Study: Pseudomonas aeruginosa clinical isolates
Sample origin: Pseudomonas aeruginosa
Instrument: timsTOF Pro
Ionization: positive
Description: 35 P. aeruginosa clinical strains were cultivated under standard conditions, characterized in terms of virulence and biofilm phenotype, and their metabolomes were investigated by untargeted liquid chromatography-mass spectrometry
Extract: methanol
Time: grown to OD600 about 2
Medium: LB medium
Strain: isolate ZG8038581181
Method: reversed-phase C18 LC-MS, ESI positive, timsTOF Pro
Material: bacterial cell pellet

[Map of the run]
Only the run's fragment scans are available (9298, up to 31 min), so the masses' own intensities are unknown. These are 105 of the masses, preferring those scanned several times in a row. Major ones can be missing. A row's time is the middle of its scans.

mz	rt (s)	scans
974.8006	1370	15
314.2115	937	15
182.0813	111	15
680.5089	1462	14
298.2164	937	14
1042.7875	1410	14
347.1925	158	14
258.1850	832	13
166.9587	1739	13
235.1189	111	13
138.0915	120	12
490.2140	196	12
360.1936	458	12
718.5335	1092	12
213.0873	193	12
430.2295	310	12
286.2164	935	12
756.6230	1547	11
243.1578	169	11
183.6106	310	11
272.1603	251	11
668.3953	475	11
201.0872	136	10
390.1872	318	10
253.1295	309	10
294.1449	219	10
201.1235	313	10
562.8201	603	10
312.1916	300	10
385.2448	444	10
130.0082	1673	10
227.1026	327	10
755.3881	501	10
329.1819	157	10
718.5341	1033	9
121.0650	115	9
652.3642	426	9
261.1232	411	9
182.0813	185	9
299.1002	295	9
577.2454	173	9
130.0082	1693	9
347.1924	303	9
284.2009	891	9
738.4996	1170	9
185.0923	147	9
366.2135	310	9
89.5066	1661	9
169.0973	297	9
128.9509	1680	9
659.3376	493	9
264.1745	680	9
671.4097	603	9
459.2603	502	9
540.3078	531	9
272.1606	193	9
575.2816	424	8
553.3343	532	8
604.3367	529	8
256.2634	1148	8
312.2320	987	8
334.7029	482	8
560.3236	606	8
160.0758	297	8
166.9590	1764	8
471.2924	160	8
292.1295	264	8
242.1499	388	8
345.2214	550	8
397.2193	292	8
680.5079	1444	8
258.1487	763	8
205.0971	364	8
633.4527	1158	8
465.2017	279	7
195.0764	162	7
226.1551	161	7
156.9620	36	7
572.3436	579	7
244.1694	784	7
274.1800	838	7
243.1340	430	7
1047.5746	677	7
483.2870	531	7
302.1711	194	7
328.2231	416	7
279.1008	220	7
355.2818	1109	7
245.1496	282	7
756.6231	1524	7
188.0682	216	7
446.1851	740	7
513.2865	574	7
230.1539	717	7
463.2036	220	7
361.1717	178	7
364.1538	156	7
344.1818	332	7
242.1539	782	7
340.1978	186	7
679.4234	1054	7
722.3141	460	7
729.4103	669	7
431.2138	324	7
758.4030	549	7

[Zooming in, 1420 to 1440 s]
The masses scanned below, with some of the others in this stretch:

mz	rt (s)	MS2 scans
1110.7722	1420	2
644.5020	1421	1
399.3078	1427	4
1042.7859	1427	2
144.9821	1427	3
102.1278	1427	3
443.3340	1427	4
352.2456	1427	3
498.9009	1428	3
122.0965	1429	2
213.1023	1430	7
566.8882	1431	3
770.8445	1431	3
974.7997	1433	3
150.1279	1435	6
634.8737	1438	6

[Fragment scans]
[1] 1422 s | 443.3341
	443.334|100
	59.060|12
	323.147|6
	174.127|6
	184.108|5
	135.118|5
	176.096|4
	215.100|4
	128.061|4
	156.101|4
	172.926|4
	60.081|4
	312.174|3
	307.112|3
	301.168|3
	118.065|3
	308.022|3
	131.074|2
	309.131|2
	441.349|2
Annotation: Low-mass fragments fit 135.118 C10H15+, 118.065 C8H8N+, 60.081 C3H10N+, 59.060 C2H7N2+. Formula: undetermined. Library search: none.

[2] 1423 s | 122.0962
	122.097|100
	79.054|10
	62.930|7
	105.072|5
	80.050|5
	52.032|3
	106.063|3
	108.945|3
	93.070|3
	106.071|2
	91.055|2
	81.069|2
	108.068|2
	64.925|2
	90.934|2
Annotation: C8H12N+; most likely C8H11N as [M+H]+. No structure assigned.

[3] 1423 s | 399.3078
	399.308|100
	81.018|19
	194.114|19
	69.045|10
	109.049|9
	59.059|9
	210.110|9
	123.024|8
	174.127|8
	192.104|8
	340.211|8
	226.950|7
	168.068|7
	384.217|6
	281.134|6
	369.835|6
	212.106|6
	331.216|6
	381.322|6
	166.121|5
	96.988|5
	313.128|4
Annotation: Low-mass fragments fit 174.127 C12H16N+, 69.045 C3H5N2+. Formula: undetermined. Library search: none.

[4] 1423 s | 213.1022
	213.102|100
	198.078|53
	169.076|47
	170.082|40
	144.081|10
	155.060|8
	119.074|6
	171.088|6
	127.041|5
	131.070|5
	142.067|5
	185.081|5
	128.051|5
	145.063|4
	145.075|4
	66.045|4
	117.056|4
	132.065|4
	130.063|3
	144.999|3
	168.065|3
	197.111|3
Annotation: Composition C13H13N2O+; not identified further. This scan alone may not settle the call.

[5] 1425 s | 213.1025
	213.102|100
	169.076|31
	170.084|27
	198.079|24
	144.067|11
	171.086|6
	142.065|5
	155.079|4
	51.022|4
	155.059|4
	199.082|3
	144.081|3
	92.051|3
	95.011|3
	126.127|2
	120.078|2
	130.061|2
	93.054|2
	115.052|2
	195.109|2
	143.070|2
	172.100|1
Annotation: C13H13N2O+; most likely C13H12N2O as [M+H]+. No structure assigned. This scan alone may not settle the call. Estimated probability 0.85.
Assigned peaks:
  142.065 C10H8N+
  144.081 C10H10N+
  169.076 C11H9N2+
  170.084 C11H10N2+•
  198.079 C12H10N2O+•
  213.102 C13H13N2O+ precursor
Chance of each structure for C13H12N2O [M+H]+:
  Harmine, COc1ccc2c(c1)[nH]c1c(C)nccc12 0.32
  6-Methoxyharman, COc1ccc2[nH]c3c(C)nccc3c2c1 0.14
  7-methoxy-1-methyl-2H-pyrido[3,4-b]indole, COc1ccc2c3cc[nH]c(C)c-3nc2c1 0.04
  none of these 0.50

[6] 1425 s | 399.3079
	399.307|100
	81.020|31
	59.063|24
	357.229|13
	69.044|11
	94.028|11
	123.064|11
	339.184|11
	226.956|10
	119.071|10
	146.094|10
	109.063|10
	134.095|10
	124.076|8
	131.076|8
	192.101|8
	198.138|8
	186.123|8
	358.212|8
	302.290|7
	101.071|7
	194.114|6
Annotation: Low-mass fragments fit 124.076 C7H10NO+, 119.071 C5H11O3+, 101.071 C4H9N2O+, 69.044 C3H5N2+. Formula: undetermined. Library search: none.

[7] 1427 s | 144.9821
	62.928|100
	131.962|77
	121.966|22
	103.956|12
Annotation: Likely inorganic or metal-containing ion. Estimated probability 0.80.

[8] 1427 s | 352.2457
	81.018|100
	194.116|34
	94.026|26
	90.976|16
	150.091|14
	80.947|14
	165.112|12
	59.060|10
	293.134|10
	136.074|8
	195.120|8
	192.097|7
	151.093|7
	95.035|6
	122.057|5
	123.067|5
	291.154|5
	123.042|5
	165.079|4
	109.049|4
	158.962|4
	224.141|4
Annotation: C18H35NNaO4+; most likely C18H35NO4 as [M+Na]+. No structure assigned. Estimated probability 0.72.
Assigned peaks:
  94.026 C3H5NNaO+
  122.057 C5H9NNaO+
  123.042 C5H8NaO2+
  136.074 C6H11NNaO+
  150.091 C9H12NO+
  165.112 C7H17O4+
  194.116 C9H17NNaO2+
Chance of each structure for C18H35NO4 [M+Na]+:
  CCCCCCCCC1OOC(CCCCCCCC(N)=O)O1 (in silico) 0.19
  none of these 0.81

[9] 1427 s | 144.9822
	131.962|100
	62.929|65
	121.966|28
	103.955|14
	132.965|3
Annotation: Likely inorganic or metal-containing ion. Estimated probability 0.80.

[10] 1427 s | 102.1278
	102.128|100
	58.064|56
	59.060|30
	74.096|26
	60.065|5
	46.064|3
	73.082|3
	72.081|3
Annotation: [M+H]+ of C6H15N, probably Triethylamine, CCN(CC)CC. Estimated probability 0.76. Class: Organonitrogen compounds. This scan alone may not settle the call.
Assigned peaks:
  58.064 C3H8N+
  72.081 C4H10N+
  74.096 C4H12N+
  102.128 C6H16N+ precursor
Chance of each structure for C6H15N [M+H]+:
  Triethylamine, CCN(CC)CC 0.76
  none of these 0.24

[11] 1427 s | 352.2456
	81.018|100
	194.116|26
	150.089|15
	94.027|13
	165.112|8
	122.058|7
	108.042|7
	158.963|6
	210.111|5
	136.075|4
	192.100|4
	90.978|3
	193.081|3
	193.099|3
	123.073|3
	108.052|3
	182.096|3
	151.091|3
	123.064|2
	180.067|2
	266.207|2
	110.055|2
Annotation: C18H35NNaO4+; most likely C18H35NO4 as [M+Na]+. No structure assigned. Estimated probability 0.75.
Assigned peaks:
  94.027 C3H5NNaO+
  108.042 C4H7NNaO+
  122.058 C5H9NNaO+
  150.089 C7H13NNaO+
  165.112 C7H17O4+
  192.100 C9H15NNaO2+
  194.116 C9H17NNaO2+
  210.111 C9H17NNaO3+
Chance of each structure for C18H35NO4 [M+Na]+:
  CCCCCCCCC1OOC(CCCCCCCC(N)=O)O1 (in silico) 0.19
  none of these 0.81

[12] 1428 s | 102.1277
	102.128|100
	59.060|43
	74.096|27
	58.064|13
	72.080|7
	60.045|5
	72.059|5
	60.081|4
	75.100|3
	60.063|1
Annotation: Composition C6H16N+; not identified further.

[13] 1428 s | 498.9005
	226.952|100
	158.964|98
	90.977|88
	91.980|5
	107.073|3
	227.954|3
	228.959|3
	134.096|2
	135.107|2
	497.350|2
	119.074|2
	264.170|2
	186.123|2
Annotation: Likely salt cluster ion. Estimated probability 0.96.

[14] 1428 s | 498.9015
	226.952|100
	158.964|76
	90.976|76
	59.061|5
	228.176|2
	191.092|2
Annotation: Likely salt cluster ion. Estimated probability 0.96.

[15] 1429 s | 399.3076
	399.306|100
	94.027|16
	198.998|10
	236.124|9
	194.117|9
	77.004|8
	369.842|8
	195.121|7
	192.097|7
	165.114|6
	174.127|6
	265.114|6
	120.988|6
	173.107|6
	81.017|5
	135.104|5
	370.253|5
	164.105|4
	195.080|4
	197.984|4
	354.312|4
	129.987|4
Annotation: Low-mass fragments fit 174.127 C12H16N+, 173.107 C11H13N2+. Formula: undetermined. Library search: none.

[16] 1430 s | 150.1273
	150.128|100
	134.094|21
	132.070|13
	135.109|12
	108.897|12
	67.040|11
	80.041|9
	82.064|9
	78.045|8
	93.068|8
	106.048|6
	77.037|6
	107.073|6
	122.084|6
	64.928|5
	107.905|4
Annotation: Composition C10H16N+; not identified further. This scan alone may not settle the call.

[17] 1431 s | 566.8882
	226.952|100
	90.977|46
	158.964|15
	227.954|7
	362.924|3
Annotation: Likely salt cluster ion. Estimated probability 0.80.

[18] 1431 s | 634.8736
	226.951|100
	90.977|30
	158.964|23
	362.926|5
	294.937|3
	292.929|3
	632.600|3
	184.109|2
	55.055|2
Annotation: Likely salt cluster ion. Estimated probability 0.80.

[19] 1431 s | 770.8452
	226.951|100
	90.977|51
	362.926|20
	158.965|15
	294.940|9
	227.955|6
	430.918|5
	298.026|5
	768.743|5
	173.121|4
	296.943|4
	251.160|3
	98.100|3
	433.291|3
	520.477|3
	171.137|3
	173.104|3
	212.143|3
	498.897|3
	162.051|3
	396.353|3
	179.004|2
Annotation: Likely salt cluster ion. Estimated probability 0.74.

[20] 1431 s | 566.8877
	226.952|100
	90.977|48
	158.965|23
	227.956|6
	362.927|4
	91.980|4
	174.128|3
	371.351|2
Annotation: Likely salt cluster ion. Estimated probability 0.80.

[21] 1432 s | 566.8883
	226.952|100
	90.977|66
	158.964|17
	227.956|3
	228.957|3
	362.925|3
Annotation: Likely salt cluster ion. Estimated probability 0.80.

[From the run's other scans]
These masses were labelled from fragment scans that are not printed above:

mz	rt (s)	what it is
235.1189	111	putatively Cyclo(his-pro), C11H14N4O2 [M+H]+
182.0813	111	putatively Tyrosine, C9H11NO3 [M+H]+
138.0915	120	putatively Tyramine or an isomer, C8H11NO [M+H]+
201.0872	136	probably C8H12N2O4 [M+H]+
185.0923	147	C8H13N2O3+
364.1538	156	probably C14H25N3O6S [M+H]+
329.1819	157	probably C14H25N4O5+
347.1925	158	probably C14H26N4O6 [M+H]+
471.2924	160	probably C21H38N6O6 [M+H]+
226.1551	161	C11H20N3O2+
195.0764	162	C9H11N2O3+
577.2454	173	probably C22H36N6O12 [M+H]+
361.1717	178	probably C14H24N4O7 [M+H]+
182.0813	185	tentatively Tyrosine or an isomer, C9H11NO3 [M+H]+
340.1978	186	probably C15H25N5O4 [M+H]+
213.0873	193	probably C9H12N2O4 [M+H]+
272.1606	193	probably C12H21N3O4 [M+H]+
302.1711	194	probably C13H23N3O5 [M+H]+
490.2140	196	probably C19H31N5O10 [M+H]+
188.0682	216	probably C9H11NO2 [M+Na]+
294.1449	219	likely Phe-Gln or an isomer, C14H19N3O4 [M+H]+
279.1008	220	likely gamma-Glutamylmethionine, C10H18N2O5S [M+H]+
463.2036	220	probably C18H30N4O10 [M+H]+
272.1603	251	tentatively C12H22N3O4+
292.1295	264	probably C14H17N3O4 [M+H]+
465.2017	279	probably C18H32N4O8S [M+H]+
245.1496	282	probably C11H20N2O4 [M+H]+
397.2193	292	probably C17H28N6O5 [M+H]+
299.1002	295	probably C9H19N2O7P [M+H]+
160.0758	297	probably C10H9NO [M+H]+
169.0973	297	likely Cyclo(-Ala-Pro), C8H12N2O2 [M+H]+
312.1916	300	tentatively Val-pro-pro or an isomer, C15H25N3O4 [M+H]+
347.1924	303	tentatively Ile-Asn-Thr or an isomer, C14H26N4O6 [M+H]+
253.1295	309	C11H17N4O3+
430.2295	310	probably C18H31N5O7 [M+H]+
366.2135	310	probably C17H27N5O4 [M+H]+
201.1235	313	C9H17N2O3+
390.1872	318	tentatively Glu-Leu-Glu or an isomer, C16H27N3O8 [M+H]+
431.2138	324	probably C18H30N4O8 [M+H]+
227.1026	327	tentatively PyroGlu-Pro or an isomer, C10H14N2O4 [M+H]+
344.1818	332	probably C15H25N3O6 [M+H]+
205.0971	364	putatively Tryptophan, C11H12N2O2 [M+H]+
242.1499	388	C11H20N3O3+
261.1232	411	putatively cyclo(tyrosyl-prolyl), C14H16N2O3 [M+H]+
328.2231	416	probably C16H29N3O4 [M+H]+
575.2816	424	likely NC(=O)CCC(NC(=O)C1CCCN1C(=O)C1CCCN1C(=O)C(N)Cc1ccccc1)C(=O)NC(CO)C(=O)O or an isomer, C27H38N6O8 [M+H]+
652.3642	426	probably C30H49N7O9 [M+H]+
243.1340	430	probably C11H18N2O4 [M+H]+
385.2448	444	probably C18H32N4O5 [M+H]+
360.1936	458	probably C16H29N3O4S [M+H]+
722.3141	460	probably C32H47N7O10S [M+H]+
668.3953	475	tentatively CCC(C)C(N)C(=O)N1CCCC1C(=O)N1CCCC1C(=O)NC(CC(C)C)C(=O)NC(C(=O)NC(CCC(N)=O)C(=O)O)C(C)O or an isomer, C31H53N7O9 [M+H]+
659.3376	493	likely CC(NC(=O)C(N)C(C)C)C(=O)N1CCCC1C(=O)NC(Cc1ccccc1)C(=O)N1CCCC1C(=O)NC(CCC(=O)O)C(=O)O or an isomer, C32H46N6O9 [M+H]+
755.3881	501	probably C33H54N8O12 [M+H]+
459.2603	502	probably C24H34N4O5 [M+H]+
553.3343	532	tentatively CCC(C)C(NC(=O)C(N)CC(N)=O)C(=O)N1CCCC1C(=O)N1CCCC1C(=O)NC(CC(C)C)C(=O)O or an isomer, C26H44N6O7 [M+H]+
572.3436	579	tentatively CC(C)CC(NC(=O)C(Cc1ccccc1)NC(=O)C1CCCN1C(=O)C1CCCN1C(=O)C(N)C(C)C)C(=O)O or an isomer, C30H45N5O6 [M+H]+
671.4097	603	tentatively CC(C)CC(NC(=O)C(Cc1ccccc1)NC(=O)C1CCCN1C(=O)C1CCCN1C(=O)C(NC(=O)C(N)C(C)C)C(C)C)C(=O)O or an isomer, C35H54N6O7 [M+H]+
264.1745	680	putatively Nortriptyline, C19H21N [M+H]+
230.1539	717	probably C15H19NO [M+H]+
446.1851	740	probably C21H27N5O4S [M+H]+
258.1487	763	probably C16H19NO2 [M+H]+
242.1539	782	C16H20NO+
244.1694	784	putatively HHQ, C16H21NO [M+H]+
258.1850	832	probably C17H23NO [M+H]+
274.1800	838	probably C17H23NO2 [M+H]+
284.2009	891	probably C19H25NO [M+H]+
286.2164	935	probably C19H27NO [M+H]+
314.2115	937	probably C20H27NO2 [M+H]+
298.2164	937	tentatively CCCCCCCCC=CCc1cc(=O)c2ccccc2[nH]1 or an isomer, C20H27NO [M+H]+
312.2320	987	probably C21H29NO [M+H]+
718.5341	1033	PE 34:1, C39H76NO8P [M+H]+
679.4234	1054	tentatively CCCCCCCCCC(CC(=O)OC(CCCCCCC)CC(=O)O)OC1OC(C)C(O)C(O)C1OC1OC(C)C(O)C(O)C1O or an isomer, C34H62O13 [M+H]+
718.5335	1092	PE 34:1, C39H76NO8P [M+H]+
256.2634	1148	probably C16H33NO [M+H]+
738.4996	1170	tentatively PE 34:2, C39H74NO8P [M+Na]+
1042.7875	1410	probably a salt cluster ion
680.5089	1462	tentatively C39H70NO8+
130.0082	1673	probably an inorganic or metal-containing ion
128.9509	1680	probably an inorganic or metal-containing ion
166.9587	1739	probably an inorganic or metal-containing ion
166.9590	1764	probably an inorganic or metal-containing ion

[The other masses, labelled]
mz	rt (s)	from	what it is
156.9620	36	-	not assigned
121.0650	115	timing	probably [M+H-NH3]+ of the molecule that gives 138.0915 (putatively Tyramine or an isomer)
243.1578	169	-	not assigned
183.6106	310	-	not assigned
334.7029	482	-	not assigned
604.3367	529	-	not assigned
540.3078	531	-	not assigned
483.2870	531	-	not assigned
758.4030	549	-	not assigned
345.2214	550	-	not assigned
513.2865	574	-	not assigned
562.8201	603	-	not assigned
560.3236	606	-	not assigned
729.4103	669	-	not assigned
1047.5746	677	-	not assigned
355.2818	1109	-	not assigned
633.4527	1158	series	likely a PEG-type polymer or detergent, in a series 44.026 Da apart in neutral mass
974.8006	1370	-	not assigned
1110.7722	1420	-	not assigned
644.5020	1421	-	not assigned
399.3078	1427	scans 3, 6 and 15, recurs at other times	not assigned (perhaps background, or a peak's tail)
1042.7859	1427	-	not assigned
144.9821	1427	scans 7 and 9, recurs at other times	probably an inorganic or metal-containing ion (perhaps background, or a peak's tail)
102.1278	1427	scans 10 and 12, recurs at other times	likely Triethylamine, C6H15N [M+H]+, usually a lab contaminant (perhaps background, or a peak's tail)
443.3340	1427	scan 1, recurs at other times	not assigned (perhaps background, or a peak's tail)
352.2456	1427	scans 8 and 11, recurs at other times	probably C18H35NO4 [M+Na]+ (perhaps background, or a peak's tail)
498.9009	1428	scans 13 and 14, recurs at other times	probably a salt cluster ion (perhaps background, or a peak's tail)
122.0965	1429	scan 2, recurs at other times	probably C8H11N [M+H]+ (perhaps background, or a peak's tail)
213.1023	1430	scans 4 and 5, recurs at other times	probably C13H12N2O [M+H]+ (perhaps background, or a peak's tail)
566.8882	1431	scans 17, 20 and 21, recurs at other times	probably a salt cluster ion (perhaps background, or a peak's tail)
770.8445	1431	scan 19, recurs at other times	probably a salt cluster ion (perhaps background, or a peak's tail)
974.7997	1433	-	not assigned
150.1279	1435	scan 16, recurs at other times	probably C10H16N+ (perhaps background, or a peak's tail)
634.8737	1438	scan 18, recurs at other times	probably a salt cluster ion (perhaps background, or a peak's tail)
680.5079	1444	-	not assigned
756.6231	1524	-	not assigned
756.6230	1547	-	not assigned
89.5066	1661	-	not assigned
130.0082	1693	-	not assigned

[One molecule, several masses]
- At 120 s, 2 masses probably come from one molecule, putatively Tyramine or an isomer (C8H11NO): 138.0915 [M+H]+ and 121.0650 [M+H-NH3]+.